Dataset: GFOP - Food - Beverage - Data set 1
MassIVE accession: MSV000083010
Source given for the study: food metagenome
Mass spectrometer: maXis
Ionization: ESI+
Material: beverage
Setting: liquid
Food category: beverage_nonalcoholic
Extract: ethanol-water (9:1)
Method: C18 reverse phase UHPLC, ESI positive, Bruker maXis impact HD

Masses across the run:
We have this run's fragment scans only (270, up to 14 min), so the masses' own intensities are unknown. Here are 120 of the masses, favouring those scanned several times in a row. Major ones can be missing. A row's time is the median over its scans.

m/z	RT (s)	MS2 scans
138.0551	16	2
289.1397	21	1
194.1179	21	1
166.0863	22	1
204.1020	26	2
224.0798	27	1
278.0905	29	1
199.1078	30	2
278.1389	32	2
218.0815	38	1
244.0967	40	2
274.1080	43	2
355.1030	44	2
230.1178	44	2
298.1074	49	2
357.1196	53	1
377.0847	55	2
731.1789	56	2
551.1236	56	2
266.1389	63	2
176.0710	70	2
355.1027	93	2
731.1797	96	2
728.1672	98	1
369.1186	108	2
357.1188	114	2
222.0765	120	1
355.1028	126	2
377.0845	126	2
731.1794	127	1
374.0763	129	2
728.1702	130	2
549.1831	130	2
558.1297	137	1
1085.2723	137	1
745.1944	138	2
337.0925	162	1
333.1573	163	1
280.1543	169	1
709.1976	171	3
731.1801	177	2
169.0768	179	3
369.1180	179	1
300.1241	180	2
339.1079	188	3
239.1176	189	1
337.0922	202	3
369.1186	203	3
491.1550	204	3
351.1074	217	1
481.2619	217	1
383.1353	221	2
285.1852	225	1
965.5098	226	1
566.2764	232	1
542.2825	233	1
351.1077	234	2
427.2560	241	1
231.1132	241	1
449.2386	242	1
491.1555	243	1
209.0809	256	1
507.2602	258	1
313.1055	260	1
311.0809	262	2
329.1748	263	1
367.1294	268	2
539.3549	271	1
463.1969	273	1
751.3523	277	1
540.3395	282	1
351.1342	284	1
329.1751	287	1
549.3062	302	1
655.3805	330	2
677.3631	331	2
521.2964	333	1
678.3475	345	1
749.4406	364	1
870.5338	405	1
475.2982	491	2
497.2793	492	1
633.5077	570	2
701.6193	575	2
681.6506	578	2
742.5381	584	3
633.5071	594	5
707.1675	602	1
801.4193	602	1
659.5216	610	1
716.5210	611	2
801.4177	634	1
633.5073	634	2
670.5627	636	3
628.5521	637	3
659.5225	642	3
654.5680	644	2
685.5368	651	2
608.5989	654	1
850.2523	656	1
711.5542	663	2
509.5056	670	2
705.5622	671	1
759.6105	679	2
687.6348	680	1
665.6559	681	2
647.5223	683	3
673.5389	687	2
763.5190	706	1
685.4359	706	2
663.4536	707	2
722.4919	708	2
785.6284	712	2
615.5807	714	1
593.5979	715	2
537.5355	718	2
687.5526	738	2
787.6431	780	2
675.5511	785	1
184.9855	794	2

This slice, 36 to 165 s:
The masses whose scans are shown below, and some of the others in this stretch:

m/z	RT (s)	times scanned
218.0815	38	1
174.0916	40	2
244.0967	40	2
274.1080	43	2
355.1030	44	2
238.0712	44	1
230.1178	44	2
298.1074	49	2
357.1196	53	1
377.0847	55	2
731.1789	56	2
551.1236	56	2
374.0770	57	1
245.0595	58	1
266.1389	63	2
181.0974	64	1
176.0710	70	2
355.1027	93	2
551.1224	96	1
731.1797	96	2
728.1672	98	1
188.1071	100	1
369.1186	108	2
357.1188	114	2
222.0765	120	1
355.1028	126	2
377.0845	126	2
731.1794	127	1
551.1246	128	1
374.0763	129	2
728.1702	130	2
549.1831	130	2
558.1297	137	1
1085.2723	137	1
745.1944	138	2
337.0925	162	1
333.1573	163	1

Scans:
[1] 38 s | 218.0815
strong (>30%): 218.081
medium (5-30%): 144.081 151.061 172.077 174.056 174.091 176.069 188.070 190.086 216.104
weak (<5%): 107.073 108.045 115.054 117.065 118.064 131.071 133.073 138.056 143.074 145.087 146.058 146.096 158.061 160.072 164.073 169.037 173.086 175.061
The ion is C12H12NO3+. This ion alone may not settle the call.

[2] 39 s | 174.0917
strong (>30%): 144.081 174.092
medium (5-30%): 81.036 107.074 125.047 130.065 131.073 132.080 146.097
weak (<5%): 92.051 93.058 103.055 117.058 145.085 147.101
The ion is C11H12NO+. (p = 0.99).
Ranked candidates: C[n+]1cccc(Cc2ccco2)c1 as [M]+ (in silico): 0.06 | 5-(furan-2-ylmethyl)-2-methylpyridine, Cc1ccc(Cc2ccco2)cn1 as [M+H]+: 0.04 | not listed: 0.90
Peak formulas, by exact mass: 92.051: C6H6N+ (C5H6O lost) | 103.055: C8H7+ (C3H5NO lost) | 107.074: C7H9N+• | 130.065: C9H8N+ (C2H4O lost) | 131.073: C9H9N+• | 144.081: C10H10N+ (CH2O lost) | 146.097: C10H12N+ (CO lost) | 174.092: C11H12NO+ precursor

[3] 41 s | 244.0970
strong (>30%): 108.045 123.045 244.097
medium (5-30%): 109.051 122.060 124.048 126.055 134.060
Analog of Equol (Oc1ccc(C2COc3cc(O)ccc3C2)cc1); mass difference +0.9952, +N -CH. Formula C14H13NO3, [M+H]+. The scaffold is a hypothesis.
Peak formulas, by exact mass: 108.045: C6H6NO+ | 122.060: C7H8NO+ | 123.045: C7H7O2+ | 134.060: C8H8NO+ | 244.097: C14H14NO3+ precursor

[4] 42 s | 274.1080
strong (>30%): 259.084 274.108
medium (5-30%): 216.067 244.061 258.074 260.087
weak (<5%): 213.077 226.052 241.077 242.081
Ion C15H16NO4+, likely [M+H]+ of C15H15NO4; structure open. (p = 0.99).
Peak formulas, by exact mass: 244.061: C13H10NO4+ (C2H6 lost) | 259.084: C14H13NO4+• | 274.108: C15H16NO4+ precursor

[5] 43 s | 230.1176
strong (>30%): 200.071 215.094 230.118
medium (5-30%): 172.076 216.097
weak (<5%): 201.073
Ion C14H16NO2+, likely [M+H]+ of C14H15NO2; structure open. (p = 0.98).
Peak formulas, by exact mass: 172.076: C11H10NO+ (C3H6O lost) | 200.071: C12H10NO2+ (C2H6 lost) | 215.094: C13H13NO2+• | 230.118: C14H16NO2+ precursor

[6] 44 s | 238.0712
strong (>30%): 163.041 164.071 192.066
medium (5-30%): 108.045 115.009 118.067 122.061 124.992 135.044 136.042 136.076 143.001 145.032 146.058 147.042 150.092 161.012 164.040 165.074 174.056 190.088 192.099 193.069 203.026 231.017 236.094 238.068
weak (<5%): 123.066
The ion is C11H12NO5+. This ion alone may not settle the call. (p = 0.93).
Peak formulas, by exact mass: 108.045: C6H6NO+ | 122.061: C7H8NO+ | 135.044: C8H7O2+ | 136.076: C8H10NO+ | 150.092: C9H12NO+ (C2O4 lost) | 164.071: C9H10NO2+ (C2H2O3 lost) | 174.056: C10H8NO2+ (CH2O2 + H2O lost) | 192.066: C10H10NO3+ (CH2O2 lost)

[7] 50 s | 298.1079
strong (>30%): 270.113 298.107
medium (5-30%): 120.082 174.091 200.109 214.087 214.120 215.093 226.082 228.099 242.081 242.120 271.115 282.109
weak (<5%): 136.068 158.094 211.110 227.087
Likely metal adduct ion. (p = 0.55)

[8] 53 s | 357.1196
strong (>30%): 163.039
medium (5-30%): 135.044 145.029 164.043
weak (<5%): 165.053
Ion C16H21O9+, likely [M+H]+ of C16H20O9; structure open. (p = 0.99).
Peak formulas, by exact mass: 135.044: C8H7O2+ | 145.029: C9H5O2+ | 163.039: C9H7O3+

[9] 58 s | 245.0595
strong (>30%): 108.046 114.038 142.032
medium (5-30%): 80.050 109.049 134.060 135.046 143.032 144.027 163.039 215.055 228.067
Ion C9H13N2O4S+, likely [M+H]+ of C9H12N2O4S; structure open. (p = 0.97).
Ranked candidates for C9H12N2O4S [M+H]+: O=C(O)CNC(=O)C1CSC2CCC(=O)N21 (in silico): 0.10 | O=C(O)CNC(=O)C12CCC(=O)N1CCS2 (in silico): 0.05 | not listed: 0.85
Peak formulas, by exact mass: 80.050: C5H6N+ | 108.046: C6H6NO+ | 114.038: C5H8NS+ | 134.060: C8H8NO+ | 142.032: C6H8NOS+ | 163.039: C9H7O3+

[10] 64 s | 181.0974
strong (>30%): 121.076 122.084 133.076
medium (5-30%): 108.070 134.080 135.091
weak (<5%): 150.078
The ion is C9H13N2O2+. (p = 1.00).
Peak formulas, by exact mass: 121.076: C7H9N2+ (C2H4O2 lost) | 122.084: C7H10N2+• | 133.076: C8H9N2+ (CH4O2 lost) | 135.091: C8H11N2+ (CH2O2 lost)

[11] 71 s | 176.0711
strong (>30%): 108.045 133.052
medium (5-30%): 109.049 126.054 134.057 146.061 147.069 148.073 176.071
Tentative composition C10H10NO2+. Possibly formed in the source. (p = 0.71).
Peak formulas, by exact mass: 108.045: C6H6NO+ (C4H4O lost) | 133.052: C8H7NO+• | 146.061: C9H8NO+ (CH2O lost) | 176.071: C10H10NO2+ precursor

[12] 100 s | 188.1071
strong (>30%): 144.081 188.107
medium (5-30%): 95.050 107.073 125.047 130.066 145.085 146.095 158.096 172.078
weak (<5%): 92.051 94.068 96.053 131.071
Tentative composition C12H14NO+. Possibly formed in the source. (p = 0.69).
Peak formulas, by exact mass: 95.050: C6H7O+ (C6H7N lost) | 107.073: C7H9N+• | 130.066: C9H8N+ (C3H6O lost) | 144.081: C10H10N+ (C2H4O lost) | 188.107: C12H14NO+ precursor

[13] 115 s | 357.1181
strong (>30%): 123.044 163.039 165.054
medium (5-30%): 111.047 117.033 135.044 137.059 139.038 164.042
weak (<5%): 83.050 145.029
[M+H]+ of C16H20O9; a weak lead is O=C(CCc1ccc(O)c(O)c1)OC1CC(O)(C(=O)O)CC(O)C1O or something close to it. (p = 0.51). Likely class: Organooxygen compounds.
Ranked candidates for C16H20O9 [M+H]+: O=C(CCc1ccc(O)c(O)c1)OC1CC(O)(C(=O)O)CC(O)C1O: 0.36 | O=C(CCc1ccc(O)c(O)c1)OC1C(O)CC(O)(C(=O)O)CC1O (in silico): 0.03 | not listed: 0.61
Peak formulas, by exact mass: 83.050: C5H7O+ | 117.033: C8H5O+ | 123.044: C7H7O2+ | 135.044: C8H7O2+ | 137.059: C8H9O2+ | 145.029: C9H5O2+ | 163.039: C9H7O3+ | 165.054: C9H9O3+

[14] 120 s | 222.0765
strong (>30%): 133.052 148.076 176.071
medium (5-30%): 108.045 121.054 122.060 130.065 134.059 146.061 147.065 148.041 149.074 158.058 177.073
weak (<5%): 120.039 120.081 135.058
Ion C11H12NO4+, likely [M+H]+ of C11H11NO4; structure open. (p = 0.98).
Ranked candidates for C11H11NO4 [M+H]+: 1-(4-hydroxyphenyl)-5-oxopyrrolidine-2-carboxylic acid, O=C(O)C1CCC(=O)N1c1ccc(O)cc1: 0.31 | O=C(O)C1CCc2ccc(O)cc2NC1=O: 0.07 | O=C1CCC(C(=O)O)c2cc(O)ccc2N1: 0.04 | O=C1CCC(C(=O)O)Nc2ccc(O)cc21 (in silico): 0.03 | not listed: 0.55
Peak formulas, by exact mass: 108.045: C6H6NO+ | 120.081: C8H10N+ | 122.060: C7H8NO+ | 130.065: C9H8N+ (C2H4O4 lost) | 133.052: C8H7NO+• | 146.061: C9H8NO+ (C2H4O3 lost) | 148.076: C9H10NO+ (C2H2O3 lost) | 176.071: C10H10NO2+ (CH2O2 lost)

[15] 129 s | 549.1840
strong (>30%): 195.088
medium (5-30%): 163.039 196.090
Ion C23H24F3N8O5+; neutral C23H23F3N8O5, RDBE 15; structure open.
Peak formulas, by exact mass: 163.039: C9H7O3+ | 195.088: C8H11N4O2+

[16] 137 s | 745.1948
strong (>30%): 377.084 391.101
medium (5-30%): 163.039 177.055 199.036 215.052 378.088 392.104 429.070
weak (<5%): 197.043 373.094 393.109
Ion C33H38NaO18+, likely [M+Na]+ of C33H38O18; structure open. (p = 0.90). Likely class: Organooxygen compounds.
Peak formulas, by exact mass: 163.039: C9H7O3+ | 177.055: C10H9O3+ | 197.043: C7H10NaO5+ | 199.036: C10H8NaO3+ | 215.052: C7H12NaO6+ | 373.094: C19H17O8+ | 377.084: C16H18NaO9+ | 391.101: C17H20NaO9+

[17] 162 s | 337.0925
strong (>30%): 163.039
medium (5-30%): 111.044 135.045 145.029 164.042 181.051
Ion C16H17O8+, likely [M+H]+ of C16H16O8; structure open. (p = 0.81). Likely class: Cinnamic acids and derivatives.
Ranked candidates for C16H16O8 [M+H]+: Dactylifric acid, O=C(C=Cc1ccc(O)c(O)c1)OC1C=C(C(=O)O)CC(O)C1O: 0.14 | 3-Caffeoylquinic acid lactone, O=C(C=Cc1ccc(O)c(O)c1)OC1CC2(O)CC(OC2=O)C1O: 0.09 | 4-o-caffeoylshikimic acid, O=C(C=Cc1ccc(O)c(O)c1)OC1C(O)C=C(C(=O)O)CC1O: 0.07 | O=C(C=Cc1ccc(O)c(O)c1)OC12CC(O)C(O)C(C1)OC2=O: 0.05 | not listed: 0.65
Peak formulas, by exact mass: 111.044: C6H7O2+ | 135.045: C8H7O2+ | 145.029: C9H5O2+ | 163.039: C9H7O3+ | 181.051: C9H9O4+

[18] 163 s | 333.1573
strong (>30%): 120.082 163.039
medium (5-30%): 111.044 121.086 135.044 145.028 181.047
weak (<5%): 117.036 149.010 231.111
By mass alone: 111.044 C6H7O2+. Formula candidates: C14H26N2O5P+ 0.29.

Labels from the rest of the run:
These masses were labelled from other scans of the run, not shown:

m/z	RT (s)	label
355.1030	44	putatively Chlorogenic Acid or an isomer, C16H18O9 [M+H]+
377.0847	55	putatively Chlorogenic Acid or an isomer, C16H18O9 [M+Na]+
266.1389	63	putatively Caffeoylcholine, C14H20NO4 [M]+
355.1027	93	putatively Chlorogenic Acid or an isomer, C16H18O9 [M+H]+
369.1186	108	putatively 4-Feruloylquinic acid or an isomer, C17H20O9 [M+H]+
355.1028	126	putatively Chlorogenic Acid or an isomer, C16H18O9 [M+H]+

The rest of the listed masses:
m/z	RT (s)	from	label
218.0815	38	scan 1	probably C12H12NO3+
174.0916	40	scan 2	C11H12NO+
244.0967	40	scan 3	probably C14H13NO3 [M+H]+
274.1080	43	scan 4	probably C15H15NO4 [M+H]+
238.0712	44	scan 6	probably C11H12NO5+
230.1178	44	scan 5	probably C14H15NO2 [M+H]+
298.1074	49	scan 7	probably a metal adduct ion
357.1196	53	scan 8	probably C16H20O9 [M+H]+
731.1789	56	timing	probably [2M+Na]+ of the molecule that gives 377.0847 (putatively Chlorogenic Acid or an isomer)
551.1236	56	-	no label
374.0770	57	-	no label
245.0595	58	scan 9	probably C9H12N2O4S [M+H]+
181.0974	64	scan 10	C9H13N2O2+
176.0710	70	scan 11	tentatively C10H10NO2+
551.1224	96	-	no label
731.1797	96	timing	probably [2M+Na]+ of the molecule that gives 355.1027 (putatively Chlorogenic Acid or an isomer)
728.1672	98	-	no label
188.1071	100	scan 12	tentatively C12H14NO+
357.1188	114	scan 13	tentatively O=C(CCc1ccc(O)c(O)c1)OC1CC(O)(C(=O)O)CC(O)C1O or an isomer, C16H20O9 [M+H]+
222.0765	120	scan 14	probably C11H11NO4 [M+H]+
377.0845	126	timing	probably [M+Na]+ of the molecule that gives 355.1028 (putatively Chlorogenic Acid or an isomer)
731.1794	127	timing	probably [2M+Na]+ of the molecule that gives 355.1028 (putatively Chlorogenic Acid or an isomer)
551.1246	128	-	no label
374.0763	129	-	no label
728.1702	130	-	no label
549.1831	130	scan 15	C23H24F3N8O5+
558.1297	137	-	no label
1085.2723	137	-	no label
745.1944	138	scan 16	probably C33H38O18 [M+Na]+
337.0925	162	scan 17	probably C16H16O8 [M+H]+
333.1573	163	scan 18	no label

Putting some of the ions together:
- At 55 s, 2 masses probably come from one molecule, putatively Chlorogenic Acid or an isomer (C16H18O9): 377.0847 [M+Na]+ and 731.1789 [2M+Na]+.
- At 93 s, 2 masses probably come from one molecule, putatively Chlorogenic Acid or an isomer (C16H18O9): 355.1027 [M+H]+ and 731.1797 [2M+Na]+.
- At 126 s, 3 masses probably come from one molecule, putatively Chlorogenic Acid or an isomer (C16H18O9): 355.1028 [M+H]+, 377.0845 [M+Na]+ and 731.1794 [2M+Na]+.